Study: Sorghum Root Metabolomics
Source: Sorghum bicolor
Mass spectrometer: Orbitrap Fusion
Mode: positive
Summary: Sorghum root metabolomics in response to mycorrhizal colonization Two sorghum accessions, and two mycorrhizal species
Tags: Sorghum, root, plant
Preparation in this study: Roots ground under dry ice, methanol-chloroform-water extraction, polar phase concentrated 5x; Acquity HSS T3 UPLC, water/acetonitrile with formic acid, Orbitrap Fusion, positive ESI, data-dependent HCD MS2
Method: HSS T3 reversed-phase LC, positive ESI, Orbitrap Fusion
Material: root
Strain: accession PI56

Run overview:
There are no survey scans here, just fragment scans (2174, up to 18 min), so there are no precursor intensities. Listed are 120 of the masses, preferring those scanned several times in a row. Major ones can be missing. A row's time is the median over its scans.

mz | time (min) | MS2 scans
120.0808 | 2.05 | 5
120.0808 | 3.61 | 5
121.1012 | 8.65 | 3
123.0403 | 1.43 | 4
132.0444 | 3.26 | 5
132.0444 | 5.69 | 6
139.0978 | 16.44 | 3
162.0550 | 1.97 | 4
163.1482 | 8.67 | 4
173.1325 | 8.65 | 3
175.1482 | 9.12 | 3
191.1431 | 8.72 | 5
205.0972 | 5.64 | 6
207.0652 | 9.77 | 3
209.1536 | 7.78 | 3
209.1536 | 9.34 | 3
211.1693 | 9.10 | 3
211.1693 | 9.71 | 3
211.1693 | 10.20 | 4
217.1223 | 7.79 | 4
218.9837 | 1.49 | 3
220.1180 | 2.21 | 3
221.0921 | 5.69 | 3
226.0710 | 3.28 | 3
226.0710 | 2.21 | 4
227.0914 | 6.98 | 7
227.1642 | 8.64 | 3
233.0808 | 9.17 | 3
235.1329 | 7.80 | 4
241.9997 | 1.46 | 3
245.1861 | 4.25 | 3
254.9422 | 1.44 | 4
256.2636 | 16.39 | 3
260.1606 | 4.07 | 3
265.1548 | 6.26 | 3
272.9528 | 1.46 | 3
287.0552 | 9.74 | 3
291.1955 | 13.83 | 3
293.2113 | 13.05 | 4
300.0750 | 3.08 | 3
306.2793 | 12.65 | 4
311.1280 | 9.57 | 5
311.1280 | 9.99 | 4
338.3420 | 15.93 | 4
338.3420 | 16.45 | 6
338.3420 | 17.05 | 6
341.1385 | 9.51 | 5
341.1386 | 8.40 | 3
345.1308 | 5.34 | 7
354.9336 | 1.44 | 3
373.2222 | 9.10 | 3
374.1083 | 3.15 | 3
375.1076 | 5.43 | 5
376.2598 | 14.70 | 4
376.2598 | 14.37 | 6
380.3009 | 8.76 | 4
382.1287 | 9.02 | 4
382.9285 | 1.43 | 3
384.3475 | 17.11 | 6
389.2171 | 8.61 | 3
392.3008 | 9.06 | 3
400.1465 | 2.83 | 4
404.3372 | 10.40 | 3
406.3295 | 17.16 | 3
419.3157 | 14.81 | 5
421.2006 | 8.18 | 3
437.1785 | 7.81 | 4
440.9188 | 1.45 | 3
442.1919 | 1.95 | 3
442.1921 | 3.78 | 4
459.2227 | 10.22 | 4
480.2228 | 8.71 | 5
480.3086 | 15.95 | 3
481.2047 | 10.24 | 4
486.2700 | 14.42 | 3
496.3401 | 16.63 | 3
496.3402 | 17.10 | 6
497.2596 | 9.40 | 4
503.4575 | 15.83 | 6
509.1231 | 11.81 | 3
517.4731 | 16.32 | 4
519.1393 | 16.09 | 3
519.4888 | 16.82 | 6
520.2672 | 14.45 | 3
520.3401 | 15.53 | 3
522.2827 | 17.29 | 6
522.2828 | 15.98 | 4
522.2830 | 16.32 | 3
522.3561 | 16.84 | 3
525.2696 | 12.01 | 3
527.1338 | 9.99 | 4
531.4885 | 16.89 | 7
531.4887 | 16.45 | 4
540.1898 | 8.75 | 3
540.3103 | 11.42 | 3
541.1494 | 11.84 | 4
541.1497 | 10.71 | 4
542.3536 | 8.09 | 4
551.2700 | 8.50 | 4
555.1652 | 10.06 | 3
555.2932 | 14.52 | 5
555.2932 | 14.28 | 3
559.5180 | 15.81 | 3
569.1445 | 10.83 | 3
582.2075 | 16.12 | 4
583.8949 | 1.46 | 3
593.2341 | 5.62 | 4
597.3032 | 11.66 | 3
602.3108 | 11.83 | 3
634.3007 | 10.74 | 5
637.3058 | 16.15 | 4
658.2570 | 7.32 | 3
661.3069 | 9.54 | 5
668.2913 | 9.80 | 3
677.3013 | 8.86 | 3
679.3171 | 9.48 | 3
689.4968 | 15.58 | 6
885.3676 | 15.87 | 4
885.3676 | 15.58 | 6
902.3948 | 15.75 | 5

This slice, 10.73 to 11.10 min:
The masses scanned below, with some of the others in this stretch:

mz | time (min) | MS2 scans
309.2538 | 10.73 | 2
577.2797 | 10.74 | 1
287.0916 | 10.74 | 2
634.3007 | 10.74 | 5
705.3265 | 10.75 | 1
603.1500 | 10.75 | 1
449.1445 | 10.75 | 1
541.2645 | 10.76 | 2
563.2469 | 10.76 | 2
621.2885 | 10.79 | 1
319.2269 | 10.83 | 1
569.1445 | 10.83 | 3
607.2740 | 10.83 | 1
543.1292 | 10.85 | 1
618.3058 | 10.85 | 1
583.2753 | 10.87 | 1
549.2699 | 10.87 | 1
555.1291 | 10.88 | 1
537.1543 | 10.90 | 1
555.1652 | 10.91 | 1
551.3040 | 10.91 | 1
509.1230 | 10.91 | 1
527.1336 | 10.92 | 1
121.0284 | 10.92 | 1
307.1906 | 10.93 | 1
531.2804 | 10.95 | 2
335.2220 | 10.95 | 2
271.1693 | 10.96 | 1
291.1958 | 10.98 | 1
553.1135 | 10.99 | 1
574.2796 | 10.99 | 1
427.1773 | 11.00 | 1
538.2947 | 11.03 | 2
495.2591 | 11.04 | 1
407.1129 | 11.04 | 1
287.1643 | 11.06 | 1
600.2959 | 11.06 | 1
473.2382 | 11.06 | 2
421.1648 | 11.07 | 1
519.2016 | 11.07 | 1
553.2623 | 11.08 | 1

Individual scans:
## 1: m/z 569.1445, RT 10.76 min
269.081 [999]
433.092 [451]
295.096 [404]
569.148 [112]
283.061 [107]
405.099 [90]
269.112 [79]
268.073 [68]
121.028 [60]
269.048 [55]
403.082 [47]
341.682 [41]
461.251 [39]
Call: Tentative composition C32H25O10+.
Fragment ions:
- m/z 569.148 precursor
- m/z 295.096 C18H15O4+
- m/z 269.081 C16H13O4+
- m/z 121.028 C7H5O2+

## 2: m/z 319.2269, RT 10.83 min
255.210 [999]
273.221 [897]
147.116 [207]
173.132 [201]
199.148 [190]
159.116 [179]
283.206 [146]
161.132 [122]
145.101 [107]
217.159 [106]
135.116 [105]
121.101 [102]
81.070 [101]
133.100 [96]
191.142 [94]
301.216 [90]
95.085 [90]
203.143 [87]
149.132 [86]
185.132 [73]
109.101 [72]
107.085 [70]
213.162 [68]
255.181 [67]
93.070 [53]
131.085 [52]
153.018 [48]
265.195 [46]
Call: Likely formula C20H30O3 ([M+H]+, ion C20H31O3+).
Structure candidates for C20H30O3 [M+H]+, most likely first:
- Isosteviol, CC12CCC3C(CCC4C(C)(C(=O)O)CCCC34C)(CC1=O)C2: 0.12
- Steviol, C=C1CC23CCC4C(C)(C(=O)O)CCCC4(C)C2CCC1(O)C3: 0.04
- none of these: 0.84
Fragment ions:
- m/z 301.216 C20H29O2+ (loss of H2O)
- m/z 273.221 C19H29O+ (loss of CH2O2)
- m/z 265.195 C20H25+ (loss of 3 H2O)
- m/z 255.210 C19H27+ (loss of CH2O2 + H2O)
- m/z 213.162 C16H21+ (loss of C4H10O3)
- m/z 203.143 C14H19O+ (loss of C6H12O2)
- m/z 199.148 C15H19+ (loss of C5H12O3)
- m/z 191.142 C13H19O+ (loss of C7H12O2)
- m/z 185.132 C14H17+ (loss of C6H14O3)
- m/z 173.132 C13H17+ (loss of C7H14O3)
- m/z 161.132 C12H17+ (loss of C8H14O3)
- m/z 159.116 C12H15+ (loss of C8H16O3)
- m/z 149.132 C11H17+ (loss of C9H14O3)
- m/z 147.116 C11H15+ (loss of C9H16O3)
- m/z 145.101 C11H13+ (loss of C9H18O3)
- m/z 135.116 C10H15+ (loss of C10H16O3)
- m/z 133.100 C10H13+ (loss of C10H18O3)
- m/z 131.085 C10H11+ (loss of C10H20O3)
- m/z 121.101 C9H13+ (loss of C11H18O3)
- m/z 109.101 C8H13+
- m/z 107.085 C8H11+
- m/z 95.085 C7H11+
- m/z 93.070 C7H9+
- m/z 81.070 C6H9+

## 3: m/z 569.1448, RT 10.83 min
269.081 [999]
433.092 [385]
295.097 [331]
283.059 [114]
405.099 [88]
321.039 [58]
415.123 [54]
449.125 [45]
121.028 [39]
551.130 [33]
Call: Tentative composition C32H25O10+.
Fragment ions:
- m/z 283.059 C16H11O5+
- m/z 269.081 C16H13O4+

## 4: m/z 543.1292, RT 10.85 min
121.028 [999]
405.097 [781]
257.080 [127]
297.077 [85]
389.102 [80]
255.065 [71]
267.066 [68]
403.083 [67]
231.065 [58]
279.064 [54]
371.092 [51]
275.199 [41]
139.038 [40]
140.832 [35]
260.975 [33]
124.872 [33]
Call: Tentative composition C30H23O10+.
Fragment ions:
- m/z 279.064 C17H11O4+
- m/z 257.080 C15H13O4+
- m/z 255.065 C15H11O4+
- m/z 231.065 C13H11O4+
- m/z 121.028 C7H5O2+

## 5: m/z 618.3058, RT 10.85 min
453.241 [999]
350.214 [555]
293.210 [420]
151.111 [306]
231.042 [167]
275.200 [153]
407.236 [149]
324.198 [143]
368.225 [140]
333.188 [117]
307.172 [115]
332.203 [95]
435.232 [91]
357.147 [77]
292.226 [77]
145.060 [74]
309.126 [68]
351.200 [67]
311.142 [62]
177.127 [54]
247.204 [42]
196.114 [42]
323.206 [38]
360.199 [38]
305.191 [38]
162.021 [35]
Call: Likely formula C28H47N3O10S ([M+H]+, ion C28H48N3O10S+).
Fragment ions:
- m/z 453.241 C23H37N2O5S+ (loss of C5H11NO5)
- m/z 435.232 C19H35N2O9+ (loss of C9H13NOS)
- m/z 407.236 C22H35N2O3S+
- m/z 357.147 C16H25N2O5S+
- m/z 351.200 C16H31O8+
- m/z 350.214 C20H32NO2S+
- m/z 333.188 C20H29O2S+
- m/z 332.203 C20H30NOS+
- m/z 324.198 C18H30NO2S+
- m/z 311.142 C23H19O+
- m/z 307.172 C18H27O2S+
- m/z 293.210 C18H29O3+
- m/z 292.226 C18H30NO2+
- m/z 275.200 C18H27O2+
- m/z 247.204 C17H27O+
- m/z 196.114 C11H18NS+
- m/z 177.127 C12H17O+
- m/z 151.111 C10H15O+
- m/z 145.060 C5H9N2O3+

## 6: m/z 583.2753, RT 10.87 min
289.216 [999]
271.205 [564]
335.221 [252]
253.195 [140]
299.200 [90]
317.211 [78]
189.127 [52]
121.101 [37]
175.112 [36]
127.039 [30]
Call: Likely formula C29H42O12 ([M+H]+, ion C29H43O12+).
Fragment ions:
- m/z 335.221 C20H31O4+
- m/z 317.211 C20H29O3+
- m/z 299.200 C20H27O2+
- m/z 289.216 C19H29O2+
- m/z 271.205 C19H27O+
- m/z 253.195 C19H25+
- m/z 189.127 C13H17O+

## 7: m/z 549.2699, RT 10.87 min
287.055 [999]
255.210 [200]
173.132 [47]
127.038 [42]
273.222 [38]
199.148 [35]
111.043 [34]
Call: Tentative composition C29H41O10+. A better scan would help confirm this.
Fragment ions:
- m/z 287.055 C15H11O6+
- m/z 255.210 C19H27+
- m/z 173.132 C13H17+
- m/z 127.038 C6H7O3+

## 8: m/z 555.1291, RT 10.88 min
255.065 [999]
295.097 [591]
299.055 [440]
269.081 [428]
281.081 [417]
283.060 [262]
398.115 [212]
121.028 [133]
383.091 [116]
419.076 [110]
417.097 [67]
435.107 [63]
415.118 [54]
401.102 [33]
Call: Tentative composition C31H23O10+. This ion alone may not settle the call.

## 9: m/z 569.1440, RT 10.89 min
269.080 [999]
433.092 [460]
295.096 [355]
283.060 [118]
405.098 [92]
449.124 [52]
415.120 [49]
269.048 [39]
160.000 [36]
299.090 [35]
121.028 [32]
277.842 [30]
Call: Tentative composition C32H25O10+.
Fragment ions:
- m/z 295.096 C18H15O4+
- m/z 283.060 C16H11O5+
- m/z 269.080 C16H13O4+

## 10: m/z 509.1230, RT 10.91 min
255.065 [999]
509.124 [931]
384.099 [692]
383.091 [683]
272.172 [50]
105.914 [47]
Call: Tentative composition C30H21O8+. This ion alone may not settle the call.

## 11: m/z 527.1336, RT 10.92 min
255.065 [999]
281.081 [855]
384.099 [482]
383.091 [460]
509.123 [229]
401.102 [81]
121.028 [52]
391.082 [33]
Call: Likely formula C30H22O9 ([M+H]+, ion C30H23O9+).

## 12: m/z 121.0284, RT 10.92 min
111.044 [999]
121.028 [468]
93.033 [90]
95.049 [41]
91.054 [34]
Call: Composition C7H5O2+; not identified further.

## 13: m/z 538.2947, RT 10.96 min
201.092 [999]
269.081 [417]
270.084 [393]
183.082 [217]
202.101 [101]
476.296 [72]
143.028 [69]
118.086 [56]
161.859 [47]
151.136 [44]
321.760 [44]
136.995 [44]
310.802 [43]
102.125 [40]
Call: Low-mass fragments fit 118.086 C5H12NO2+. Ranked ion formulas (unconfirmed): C27H44N3O6S+, score 0.15.

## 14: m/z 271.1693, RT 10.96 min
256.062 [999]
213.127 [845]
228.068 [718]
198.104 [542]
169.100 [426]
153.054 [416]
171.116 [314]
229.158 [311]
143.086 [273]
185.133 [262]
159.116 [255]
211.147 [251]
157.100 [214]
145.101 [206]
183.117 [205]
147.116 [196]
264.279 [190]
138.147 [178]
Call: Tentative composition C18H23O2+.
Fragment ions:
- m/z 229.158 C16H21O+ (loss of C2H2O)
- m/z 213.127 C15H17O+ (loss of C3H6O)
- m/z 211.147 C16H19+ (loss of C2H4O2)
- m/z 198.104 C14H14O+•
- m/z 185.133 C14H17+ (loss of C4H6O2)
- m/z 183.117 C14H15+ (loss of C4H8O2)
- m/z 171.116 C13H15+ (loss of C5H8O2)
- m/z 169.100 C13H13+ (loss of C5H10O2)
- m/z 159.116 C12H15+ (loss of C6H8O2)
- m/z 157.100 C12H13+ (loss of C6H10O2)
- m/z 147.116 C11H15+ (loss of C7H8O2)
- m/z 145.101 C11H13+ (loss of C7H10O2)
- m/z 143.086 C11H11+ (loss of C7H12O2)

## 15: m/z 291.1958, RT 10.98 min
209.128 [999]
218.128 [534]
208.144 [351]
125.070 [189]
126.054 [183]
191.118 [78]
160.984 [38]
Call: Unassigned.

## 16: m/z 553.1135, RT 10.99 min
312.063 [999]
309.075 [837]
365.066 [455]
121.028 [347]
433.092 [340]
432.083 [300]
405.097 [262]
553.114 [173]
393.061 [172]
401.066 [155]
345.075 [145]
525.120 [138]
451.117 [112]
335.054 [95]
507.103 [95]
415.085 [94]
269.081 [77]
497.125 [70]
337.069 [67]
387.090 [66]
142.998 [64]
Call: Likely formula C31H20O10 ([M+H]+, ion C31H21O10+).
Fragment ions:
- m/z 553.114 precursor
- m/z 432.083 C24H16O8+•
- m/z 345.075 C21H13O5+
- m/z 337.069 C19H13O6+
- m/z 335.054 C19H11O6+
- m/z 312.063 C17H12O6+•
- m/z 309.075 C18H13O5+
- m/z 269.081 C16H13O4+
- m/z 142.998 C5H3O5+
- m/z 121.028 C7H5O2+

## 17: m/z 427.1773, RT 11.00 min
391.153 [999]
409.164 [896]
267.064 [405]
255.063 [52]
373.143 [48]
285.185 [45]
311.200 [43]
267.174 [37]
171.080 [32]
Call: Mass differences fit H2O to 409.164. Ranked ion formulas (unconfirmed): C19H32NaO7S+, score 0.21.

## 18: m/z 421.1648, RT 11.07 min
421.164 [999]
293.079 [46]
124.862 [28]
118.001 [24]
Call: Tentative composition C25H25O6+.

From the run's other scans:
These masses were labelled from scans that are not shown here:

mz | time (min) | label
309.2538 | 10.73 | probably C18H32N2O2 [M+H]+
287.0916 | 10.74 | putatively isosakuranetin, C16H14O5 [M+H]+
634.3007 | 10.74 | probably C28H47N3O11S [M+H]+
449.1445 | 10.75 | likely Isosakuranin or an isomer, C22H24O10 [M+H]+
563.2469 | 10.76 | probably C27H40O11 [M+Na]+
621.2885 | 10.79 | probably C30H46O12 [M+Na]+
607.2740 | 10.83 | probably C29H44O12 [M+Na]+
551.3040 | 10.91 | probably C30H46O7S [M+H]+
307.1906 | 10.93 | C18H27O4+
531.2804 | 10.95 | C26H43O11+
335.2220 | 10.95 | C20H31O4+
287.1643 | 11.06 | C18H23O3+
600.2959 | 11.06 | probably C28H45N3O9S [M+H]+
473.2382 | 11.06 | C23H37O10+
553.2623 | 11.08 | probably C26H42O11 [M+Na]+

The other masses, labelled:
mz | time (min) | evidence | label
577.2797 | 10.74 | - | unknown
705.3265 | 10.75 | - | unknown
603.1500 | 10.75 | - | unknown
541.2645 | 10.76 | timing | probably [M+H]+ of the molecule that gives 563.2469 (C27H40O11)
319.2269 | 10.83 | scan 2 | probably C20H30O3 [M+H]+
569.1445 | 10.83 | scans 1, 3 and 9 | tentatively C32H25O10+
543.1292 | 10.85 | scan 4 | tentatively C30H23O10+
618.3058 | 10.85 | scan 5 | probably C28H47N3O10S [M+H]+
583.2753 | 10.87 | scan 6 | probably C29H42O12 [M+H]+
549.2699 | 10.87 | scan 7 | tentatively C29H41O10+
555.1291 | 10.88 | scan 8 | tentatively C31H23O10+
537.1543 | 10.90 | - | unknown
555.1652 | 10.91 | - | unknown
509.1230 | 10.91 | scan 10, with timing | probably [M+H-H2O]+ of the molecule that gives 527.1336 (C30H22O9)
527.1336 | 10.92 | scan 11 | probably C30H22O9 [M+H]+
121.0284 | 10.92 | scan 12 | probably C7H5O2+
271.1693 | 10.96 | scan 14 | tentatively C18H23O2+
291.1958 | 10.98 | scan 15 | unknown
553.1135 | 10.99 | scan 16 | probably C31H20O10 [M+H]+
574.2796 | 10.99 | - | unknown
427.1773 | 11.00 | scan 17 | unknown
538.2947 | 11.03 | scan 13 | unknown
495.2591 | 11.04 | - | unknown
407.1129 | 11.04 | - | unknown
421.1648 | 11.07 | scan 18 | tentatively C25H25O6+
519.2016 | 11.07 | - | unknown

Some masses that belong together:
- At 10.76 min, 2 masses probably come from one molecule, C27H40O11: 563.2469 [M+Na]+ and 541.2645 [M+H]+.
- At 10.92 min, 2 masses probably come from one molecule, C30H22O9: 527.1336 [M+H]+ and 509.1230 [M+H-H2O]+.